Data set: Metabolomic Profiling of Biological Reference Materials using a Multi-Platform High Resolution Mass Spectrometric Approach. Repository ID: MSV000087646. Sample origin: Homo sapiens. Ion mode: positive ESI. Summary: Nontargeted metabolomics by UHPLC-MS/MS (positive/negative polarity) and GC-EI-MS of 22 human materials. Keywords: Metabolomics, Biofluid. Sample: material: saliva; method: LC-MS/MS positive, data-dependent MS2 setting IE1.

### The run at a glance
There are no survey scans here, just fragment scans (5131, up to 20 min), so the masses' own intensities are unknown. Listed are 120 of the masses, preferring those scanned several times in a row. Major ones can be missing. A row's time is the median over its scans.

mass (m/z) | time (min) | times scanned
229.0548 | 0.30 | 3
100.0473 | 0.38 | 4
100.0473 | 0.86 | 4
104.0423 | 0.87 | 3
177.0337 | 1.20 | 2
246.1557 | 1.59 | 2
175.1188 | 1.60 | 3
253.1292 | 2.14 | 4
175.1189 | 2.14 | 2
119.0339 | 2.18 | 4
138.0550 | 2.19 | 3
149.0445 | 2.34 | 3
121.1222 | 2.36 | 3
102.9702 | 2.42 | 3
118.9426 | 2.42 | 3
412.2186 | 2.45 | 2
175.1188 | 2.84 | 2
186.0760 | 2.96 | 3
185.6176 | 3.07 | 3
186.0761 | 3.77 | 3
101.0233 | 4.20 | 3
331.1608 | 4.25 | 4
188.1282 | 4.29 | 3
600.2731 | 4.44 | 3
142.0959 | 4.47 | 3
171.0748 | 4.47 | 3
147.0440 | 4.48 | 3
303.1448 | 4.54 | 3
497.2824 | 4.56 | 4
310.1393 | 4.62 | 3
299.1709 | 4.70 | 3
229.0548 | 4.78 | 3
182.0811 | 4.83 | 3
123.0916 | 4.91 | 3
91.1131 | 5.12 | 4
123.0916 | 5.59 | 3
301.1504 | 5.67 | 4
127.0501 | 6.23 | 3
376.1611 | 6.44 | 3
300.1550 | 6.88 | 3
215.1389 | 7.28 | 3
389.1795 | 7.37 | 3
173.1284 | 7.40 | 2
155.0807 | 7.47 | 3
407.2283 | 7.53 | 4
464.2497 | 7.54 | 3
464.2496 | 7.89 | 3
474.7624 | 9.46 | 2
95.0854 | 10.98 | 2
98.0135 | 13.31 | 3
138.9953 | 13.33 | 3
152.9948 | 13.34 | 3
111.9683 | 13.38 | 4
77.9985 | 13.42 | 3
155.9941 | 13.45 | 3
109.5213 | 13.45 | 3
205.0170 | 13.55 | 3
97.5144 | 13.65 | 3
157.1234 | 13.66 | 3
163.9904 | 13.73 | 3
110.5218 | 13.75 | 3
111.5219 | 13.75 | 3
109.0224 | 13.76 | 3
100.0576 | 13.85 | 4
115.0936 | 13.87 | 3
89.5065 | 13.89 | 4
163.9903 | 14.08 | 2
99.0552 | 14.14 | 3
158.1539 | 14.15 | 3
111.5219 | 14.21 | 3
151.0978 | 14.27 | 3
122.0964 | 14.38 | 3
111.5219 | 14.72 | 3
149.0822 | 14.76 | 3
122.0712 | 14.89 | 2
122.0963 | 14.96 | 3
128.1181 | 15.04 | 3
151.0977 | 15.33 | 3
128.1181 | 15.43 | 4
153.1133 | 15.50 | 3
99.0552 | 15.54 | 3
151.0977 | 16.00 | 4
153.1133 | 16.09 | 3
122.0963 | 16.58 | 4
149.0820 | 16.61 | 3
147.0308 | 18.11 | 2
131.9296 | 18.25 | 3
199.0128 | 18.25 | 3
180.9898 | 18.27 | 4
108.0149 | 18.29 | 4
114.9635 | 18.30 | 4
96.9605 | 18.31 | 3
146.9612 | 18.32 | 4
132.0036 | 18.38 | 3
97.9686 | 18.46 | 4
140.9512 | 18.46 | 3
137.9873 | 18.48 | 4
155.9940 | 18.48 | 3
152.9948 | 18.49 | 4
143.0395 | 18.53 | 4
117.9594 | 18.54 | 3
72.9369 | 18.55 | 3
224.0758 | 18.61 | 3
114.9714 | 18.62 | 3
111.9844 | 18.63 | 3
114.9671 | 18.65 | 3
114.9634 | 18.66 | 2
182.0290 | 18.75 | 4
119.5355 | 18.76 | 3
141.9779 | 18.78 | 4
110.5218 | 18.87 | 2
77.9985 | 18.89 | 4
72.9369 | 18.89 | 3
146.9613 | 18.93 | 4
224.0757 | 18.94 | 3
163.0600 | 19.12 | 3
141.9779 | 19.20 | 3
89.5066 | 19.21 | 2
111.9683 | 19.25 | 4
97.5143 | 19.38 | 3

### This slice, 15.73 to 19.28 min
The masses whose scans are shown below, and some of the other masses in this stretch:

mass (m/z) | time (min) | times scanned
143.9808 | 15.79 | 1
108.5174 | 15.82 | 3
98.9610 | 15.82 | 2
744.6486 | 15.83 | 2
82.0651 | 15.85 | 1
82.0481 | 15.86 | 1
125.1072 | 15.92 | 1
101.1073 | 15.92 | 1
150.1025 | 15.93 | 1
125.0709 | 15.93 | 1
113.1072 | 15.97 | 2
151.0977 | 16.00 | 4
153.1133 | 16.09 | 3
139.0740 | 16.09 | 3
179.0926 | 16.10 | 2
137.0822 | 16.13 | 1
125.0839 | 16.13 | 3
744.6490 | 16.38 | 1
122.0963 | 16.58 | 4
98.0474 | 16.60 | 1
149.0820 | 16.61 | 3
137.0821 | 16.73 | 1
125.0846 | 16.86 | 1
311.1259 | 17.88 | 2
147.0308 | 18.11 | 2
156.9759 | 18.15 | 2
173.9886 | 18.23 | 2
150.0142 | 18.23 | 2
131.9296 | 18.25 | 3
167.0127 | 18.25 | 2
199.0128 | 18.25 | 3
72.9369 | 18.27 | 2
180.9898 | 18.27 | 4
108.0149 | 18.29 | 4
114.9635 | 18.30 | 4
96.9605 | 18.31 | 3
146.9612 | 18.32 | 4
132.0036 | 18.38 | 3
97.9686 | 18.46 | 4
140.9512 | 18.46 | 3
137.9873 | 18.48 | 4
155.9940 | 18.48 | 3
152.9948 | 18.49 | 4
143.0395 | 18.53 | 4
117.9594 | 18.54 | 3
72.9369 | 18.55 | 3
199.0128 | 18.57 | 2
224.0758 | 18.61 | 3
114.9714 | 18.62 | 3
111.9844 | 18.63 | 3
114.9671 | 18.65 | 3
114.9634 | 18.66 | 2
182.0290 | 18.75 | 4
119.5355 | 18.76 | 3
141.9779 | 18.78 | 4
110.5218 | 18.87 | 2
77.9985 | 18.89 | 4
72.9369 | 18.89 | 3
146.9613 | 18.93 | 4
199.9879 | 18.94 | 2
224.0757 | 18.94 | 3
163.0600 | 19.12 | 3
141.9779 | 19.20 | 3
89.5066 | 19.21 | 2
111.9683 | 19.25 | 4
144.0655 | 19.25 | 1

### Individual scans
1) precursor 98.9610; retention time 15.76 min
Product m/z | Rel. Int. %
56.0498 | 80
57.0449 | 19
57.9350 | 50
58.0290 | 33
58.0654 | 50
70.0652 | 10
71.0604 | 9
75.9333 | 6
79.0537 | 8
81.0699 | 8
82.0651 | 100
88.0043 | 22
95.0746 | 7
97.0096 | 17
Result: No annotation.

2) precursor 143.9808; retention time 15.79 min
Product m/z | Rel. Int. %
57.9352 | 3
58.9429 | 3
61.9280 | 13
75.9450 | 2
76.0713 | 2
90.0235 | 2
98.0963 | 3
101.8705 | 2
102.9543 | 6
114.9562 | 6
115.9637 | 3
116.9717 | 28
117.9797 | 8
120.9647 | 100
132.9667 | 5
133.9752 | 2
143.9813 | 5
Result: Likely inorganic or metal-containing ion. Estimated probability 0.80.

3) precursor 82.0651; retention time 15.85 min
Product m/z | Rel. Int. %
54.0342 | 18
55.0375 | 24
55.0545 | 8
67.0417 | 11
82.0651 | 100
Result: C5H8N+; most likely C5H7N as [M+H]+. No structure assigned. Estimated probability 0.91.
Peak formulas, by exact mass: 54.0342 C3H4N+ | 55.0545 C4H7+ | 82.0651 precursor

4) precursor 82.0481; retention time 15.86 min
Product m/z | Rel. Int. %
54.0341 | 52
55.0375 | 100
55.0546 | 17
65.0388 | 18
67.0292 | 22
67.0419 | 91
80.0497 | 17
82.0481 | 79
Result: Composition C4H5N2+; not identified further. The selected precursor is its M+1 isotope peak.

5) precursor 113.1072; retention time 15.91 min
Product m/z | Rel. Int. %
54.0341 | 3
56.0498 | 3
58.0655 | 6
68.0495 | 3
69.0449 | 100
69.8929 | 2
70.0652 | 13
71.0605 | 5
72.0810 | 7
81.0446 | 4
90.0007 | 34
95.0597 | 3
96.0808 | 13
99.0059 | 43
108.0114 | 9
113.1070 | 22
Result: C6H13N2+; most likely C6H12N2 as [M+H]+. No structure assigned. Estimated probability 0.89.
Peak formulas, by exact mass: 58.0655 C3H8N+ | 69.0449 C3H5N2+ | 70.0652 C4H8N+ | 71.0605 C3H7N2+ | 72.0810 C4H10N+ | 96.0808 C6H10N+ | 113.1070 precursor

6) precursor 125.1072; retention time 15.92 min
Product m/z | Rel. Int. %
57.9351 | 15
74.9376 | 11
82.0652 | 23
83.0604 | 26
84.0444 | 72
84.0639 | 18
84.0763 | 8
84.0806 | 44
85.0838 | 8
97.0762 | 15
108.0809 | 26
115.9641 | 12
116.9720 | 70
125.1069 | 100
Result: Ion formula probably C7H13N2+.

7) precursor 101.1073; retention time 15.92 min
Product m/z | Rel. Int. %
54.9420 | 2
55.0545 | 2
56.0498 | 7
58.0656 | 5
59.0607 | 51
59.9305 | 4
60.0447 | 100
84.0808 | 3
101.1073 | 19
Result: C5H13N2+; most likely C5H12N2 as [M+H]+. No structure assigned. Some main peaks are unassigned, so the spectrum may be mixed.

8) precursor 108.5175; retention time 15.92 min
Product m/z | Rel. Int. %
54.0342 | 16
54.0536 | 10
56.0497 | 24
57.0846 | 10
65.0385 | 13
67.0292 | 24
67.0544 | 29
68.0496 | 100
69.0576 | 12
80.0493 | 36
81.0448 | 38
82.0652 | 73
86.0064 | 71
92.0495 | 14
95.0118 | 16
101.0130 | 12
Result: Unknown.

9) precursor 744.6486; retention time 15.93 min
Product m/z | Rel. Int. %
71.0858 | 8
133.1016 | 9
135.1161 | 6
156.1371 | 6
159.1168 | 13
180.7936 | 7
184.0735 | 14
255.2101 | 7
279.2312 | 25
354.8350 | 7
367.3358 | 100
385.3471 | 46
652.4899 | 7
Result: Level 4: C47H86NO5+.
Peak formulas, by exact mass: 71.0858 C5H11+ | 133.1016 C10H13+ | 135.1161 C10H15+ | 159.1168 C12H15+ | 255.2101 C19H27+ | 279.2312 C18H31O2+ | 367.3358 C27H43+ | 385.3471 C27H45O+

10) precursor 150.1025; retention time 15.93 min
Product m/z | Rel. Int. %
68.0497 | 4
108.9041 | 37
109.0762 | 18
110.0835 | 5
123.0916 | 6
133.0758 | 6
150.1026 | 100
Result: Composition C8H12N3+; not identified further. Estimated probability 0.98.
Peak formulas, by exact mass: 68.0497 C4H6N+ | 109.0762 C6H9N2+ | 123.0916 C7H11N2+ | 133.0758 C8H9N2+ | 150.1026 precursor

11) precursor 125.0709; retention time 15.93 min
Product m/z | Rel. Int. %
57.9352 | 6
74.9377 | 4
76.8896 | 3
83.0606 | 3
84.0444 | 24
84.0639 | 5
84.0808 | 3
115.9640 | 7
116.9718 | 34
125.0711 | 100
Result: Ion formula probably C6H9N2O+.

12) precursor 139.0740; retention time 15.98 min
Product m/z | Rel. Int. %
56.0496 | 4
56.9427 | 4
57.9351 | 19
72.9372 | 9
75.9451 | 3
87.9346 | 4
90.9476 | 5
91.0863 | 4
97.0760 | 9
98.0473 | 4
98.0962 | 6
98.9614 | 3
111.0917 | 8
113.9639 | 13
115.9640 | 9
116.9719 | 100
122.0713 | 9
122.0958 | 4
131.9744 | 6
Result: Likely inorganic or metal-containing ion. Estimated probability 0.80.

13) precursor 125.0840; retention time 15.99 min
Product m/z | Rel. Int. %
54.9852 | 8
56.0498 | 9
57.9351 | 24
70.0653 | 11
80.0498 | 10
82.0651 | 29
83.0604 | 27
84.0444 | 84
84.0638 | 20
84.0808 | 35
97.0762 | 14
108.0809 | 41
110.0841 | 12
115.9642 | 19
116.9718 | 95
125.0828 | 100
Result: Small ions: 108.0809 C7H10N+, 97.0762 C5H9N2+, 84.0808 C5H10N+, 84.0444 C4H6NO+, 83.0604 C4H7N2+, 82.0651 C5H8N+, 80.0498 C5H6N+, 70.0653 C4H8N+, 56.0498 C3H6N+. Commonly read as 84.0808 (lysine or pipecolate immonium), 84.0444 (glutamate or glutamine fragment), though other structures fit.

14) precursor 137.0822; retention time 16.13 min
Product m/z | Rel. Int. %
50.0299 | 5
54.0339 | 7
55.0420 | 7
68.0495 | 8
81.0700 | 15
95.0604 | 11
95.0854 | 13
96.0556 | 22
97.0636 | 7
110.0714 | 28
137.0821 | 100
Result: Composition C6H9N4+; not identified further. Estimated probability 1.00.
Peak formulas, by exact mass: 54.0339 C3H4N+ | 68.0495 C4H6N+ | 95.0604 C5H7N2+ | 96.0556 C4H6N3+ | 110.0714 C5H8N3+ | 137.0821 precursor

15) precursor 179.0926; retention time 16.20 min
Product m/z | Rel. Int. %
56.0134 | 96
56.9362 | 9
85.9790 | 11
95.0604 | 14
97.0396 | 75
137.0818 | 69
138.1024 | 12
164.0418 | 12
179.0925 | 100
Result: Composition C8H11N4O+; not identified further. Estimated probability 0.93.
Peak formulas, by exact mass: 56.0134 C2H2NO+ | 95.0604 C5H7N2+ | 97.0396 C4H5N2O+ | 137.0818 C6H9N4+ | 179.0925 precursor

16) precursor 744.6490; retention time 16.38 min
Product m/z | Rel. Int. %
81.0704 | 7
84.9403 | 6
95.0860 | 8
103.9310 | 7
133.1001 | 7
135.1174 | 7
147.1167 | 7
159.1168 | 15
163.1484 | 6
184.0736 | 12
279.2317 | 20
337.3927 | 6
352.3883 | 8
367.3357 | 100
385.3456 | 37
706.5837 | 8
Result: Best formula C47H82O5 as [M+NH4]+; not identified further.
Peak formulas, by exact mass: 81.0704 C6H9+ | 95.0860 C7H11+ | 135.1174 C10H15+ | 147.1167 C11H15+ | 159.1168 C12H15+ | 163.1484 C12H19+ | 279.2317 C18H31O2+ | 367.3357 C27H43+ | 385.3456 C27H45O+

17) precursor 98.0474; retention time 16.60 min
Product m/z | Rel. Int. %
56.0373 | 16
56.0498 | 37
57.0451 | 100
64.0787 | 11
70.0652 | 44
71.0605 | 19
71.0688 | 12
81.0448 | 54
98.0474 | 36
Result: Losses from the precursor: C2H2O to 56.0373. Small ions: 81.0448 C4H5N2+, 57.0451 C2H5N2+, 56.0498 C3H6N+.

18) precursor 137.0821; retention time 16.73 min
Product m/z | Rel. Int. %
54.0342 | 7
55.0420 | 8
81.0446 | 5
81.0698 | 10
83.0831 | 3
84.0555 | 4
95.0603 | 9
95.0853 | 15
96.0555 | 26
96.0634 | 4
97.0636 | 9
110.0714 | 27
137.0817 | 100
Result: Composition C6H9N4+; not identified further. Estimated probability 1.00.
Peak formulas, by exact mass: 54.0342 C3H4N+ | 81.0446 C4H5N2+ | 84.0555 C3H6N3+ | 95.0603 C5H7N2+ | 96.0555 C4H6N3+ | 110.0714 C5H8N3+ | 137.0817 precursor

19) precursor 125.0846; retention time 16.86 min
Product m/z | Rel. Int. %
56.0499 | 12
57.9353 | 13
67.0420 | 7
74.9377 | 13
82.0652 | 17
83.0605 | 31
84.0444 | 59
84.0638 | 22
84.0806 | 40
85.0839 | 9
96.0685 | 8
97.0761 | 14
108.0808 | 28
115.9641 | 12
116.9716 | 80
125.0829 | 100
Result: Small ions: 108.0808 C7H10N+, 84.0806 C5H10N+, 84.0444 C4H6NO+, 82.0652 C5H8N+, 56.0499 C3H6N+. Commonly read as 84.0806 (lysine or pipecolate immonium), 84.0444 (glutamate or glutamine fragment), though other structures fit.

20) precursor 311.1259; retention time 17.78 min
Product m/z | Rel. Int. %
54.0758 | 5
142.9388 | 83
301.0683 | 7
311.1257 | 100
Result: Ion formula probably C14H28ClOS2+. Estimated probability 0.63.
Peak formulas, by exact mass: 142.9388 C2H4ClOS2+ | 311.1257 precursor

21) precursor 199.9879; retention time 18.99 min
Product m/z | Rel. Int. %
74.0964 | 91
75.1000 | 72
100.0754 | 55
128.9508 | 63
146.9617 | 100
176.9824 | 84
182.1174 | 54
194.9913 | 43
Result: Likely inorganic or metal-containing ion. Estimated probability 0.80.

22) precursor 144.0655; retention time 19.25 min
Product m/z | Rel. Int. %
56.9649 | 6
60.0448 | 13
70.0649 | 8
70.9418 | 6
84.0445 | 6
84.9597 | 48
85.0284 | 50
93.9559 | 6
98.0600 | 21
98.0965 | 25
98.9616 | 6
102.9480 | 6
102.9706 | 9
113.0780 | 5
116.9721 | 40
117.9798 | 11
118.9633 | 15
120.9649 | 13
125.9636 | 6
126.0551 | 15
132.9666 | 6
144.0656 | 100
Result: Composition C6H10NO3+; not identified further.

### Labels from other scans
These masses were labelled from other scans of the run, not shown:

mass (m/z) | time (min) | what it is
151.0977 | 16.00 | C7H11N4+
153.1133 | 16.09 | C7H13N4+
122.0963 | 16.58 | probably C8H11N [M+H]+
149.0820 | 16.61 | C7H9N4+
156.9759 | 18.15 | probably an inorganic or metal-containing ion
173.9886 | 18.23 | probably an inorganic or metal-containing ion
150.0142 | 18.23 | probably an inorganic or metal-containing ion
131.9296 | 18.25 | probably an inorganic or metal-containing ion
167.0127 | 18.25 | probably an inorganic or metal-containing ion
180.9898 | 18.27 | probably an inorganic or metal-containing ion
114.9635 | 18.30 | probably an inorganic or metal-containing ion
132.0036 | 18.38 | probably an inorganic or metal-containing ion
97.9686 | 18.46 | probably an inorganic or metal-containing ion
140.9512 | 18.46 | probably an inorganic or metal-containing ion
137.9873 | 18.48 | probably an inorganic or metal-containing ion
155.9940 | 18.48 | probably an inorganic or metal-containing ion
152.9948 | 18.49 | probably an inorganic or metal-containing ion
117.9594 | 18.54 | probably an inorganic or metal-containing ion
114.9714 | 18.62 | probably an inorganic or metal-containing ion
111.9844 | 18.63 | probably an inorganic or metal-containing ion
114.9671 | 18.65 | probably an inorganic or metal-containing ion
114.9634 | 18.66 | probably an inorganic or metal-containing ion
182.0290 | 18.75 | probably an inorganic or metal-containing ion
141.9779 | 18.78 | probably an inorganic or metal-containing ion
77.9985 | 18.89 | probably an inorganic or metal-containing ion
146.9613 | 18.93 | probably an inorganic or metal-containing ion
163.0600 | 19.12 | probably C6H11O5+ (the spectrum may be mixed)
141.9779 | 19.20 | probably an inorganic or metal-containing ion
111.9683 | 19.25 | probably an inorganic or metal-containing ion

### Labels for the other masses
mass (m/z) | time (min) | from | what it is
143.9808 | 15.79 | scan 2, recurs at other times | probably an inorganic or metal-containing ion (perhaps background, or a peak's tail)
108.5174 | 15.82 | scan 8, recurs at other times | unknown (perhaps background, or a peak's tail)
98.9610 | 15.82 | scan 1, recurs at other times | unknown (perhaps background, or a peak's tail)
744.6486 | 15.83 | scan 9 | C47H86NO5+
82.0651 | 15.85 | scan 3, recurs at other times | probably C5H7N [M+H]+ (perhaps background, or a peak's tail)
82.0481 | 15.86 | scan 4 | perhaps an isotope peak of C4H5N2+
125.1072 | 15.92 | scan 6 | tentatively C7H13N2+
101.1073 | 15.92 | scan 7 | probably C5H12N2 [M+H]+ (the spectrum may be mixed)
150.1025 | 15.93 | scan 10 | C8H12N3+
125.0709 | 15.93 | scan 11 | tentatively C6H9N2O+
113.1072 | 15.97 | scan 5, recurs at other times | probably C6H12N2 [M+H]+ (perhaps background, or a peak's tail)
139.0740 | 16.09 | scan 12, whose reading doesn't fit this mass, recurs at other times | unknown (perhaps background, or a peak's tail)
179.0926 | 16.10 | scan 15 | C8H11N4O+
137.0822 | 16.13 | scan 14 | C6H9N4+
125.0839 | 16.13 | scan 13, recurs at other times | unknown (perhaps background, or a peak's tail)
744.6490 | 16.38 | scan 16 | probably C47H82O5 [M+NH4]+
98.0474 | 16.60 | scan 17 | unknown
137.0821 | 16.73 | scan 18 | C6H9N4+
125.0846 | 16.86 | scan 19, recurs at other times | unknown (perhaps background, or a peak's tail)
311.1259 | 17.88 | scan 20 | tentatively C14H28ClOS2+
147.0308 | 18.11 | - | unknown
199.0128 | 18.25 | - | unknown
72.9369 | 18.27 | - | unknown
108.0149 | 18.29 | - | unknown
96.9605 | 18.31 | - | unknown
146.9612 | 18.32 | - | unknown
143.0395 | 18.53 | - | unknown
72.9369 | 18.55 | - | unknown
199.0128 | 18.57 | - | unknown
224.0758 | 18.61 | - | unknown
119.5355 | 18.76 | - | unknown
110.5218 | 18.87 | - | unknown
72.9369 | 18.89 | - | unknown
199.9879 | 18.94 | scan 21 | probably an inorganic or metal-containing ion
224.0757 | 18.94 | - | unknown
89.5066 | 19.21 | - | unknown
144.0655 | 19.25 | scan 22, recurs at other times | probably C6H10NO3+ (perhaps background, or a peak's tail)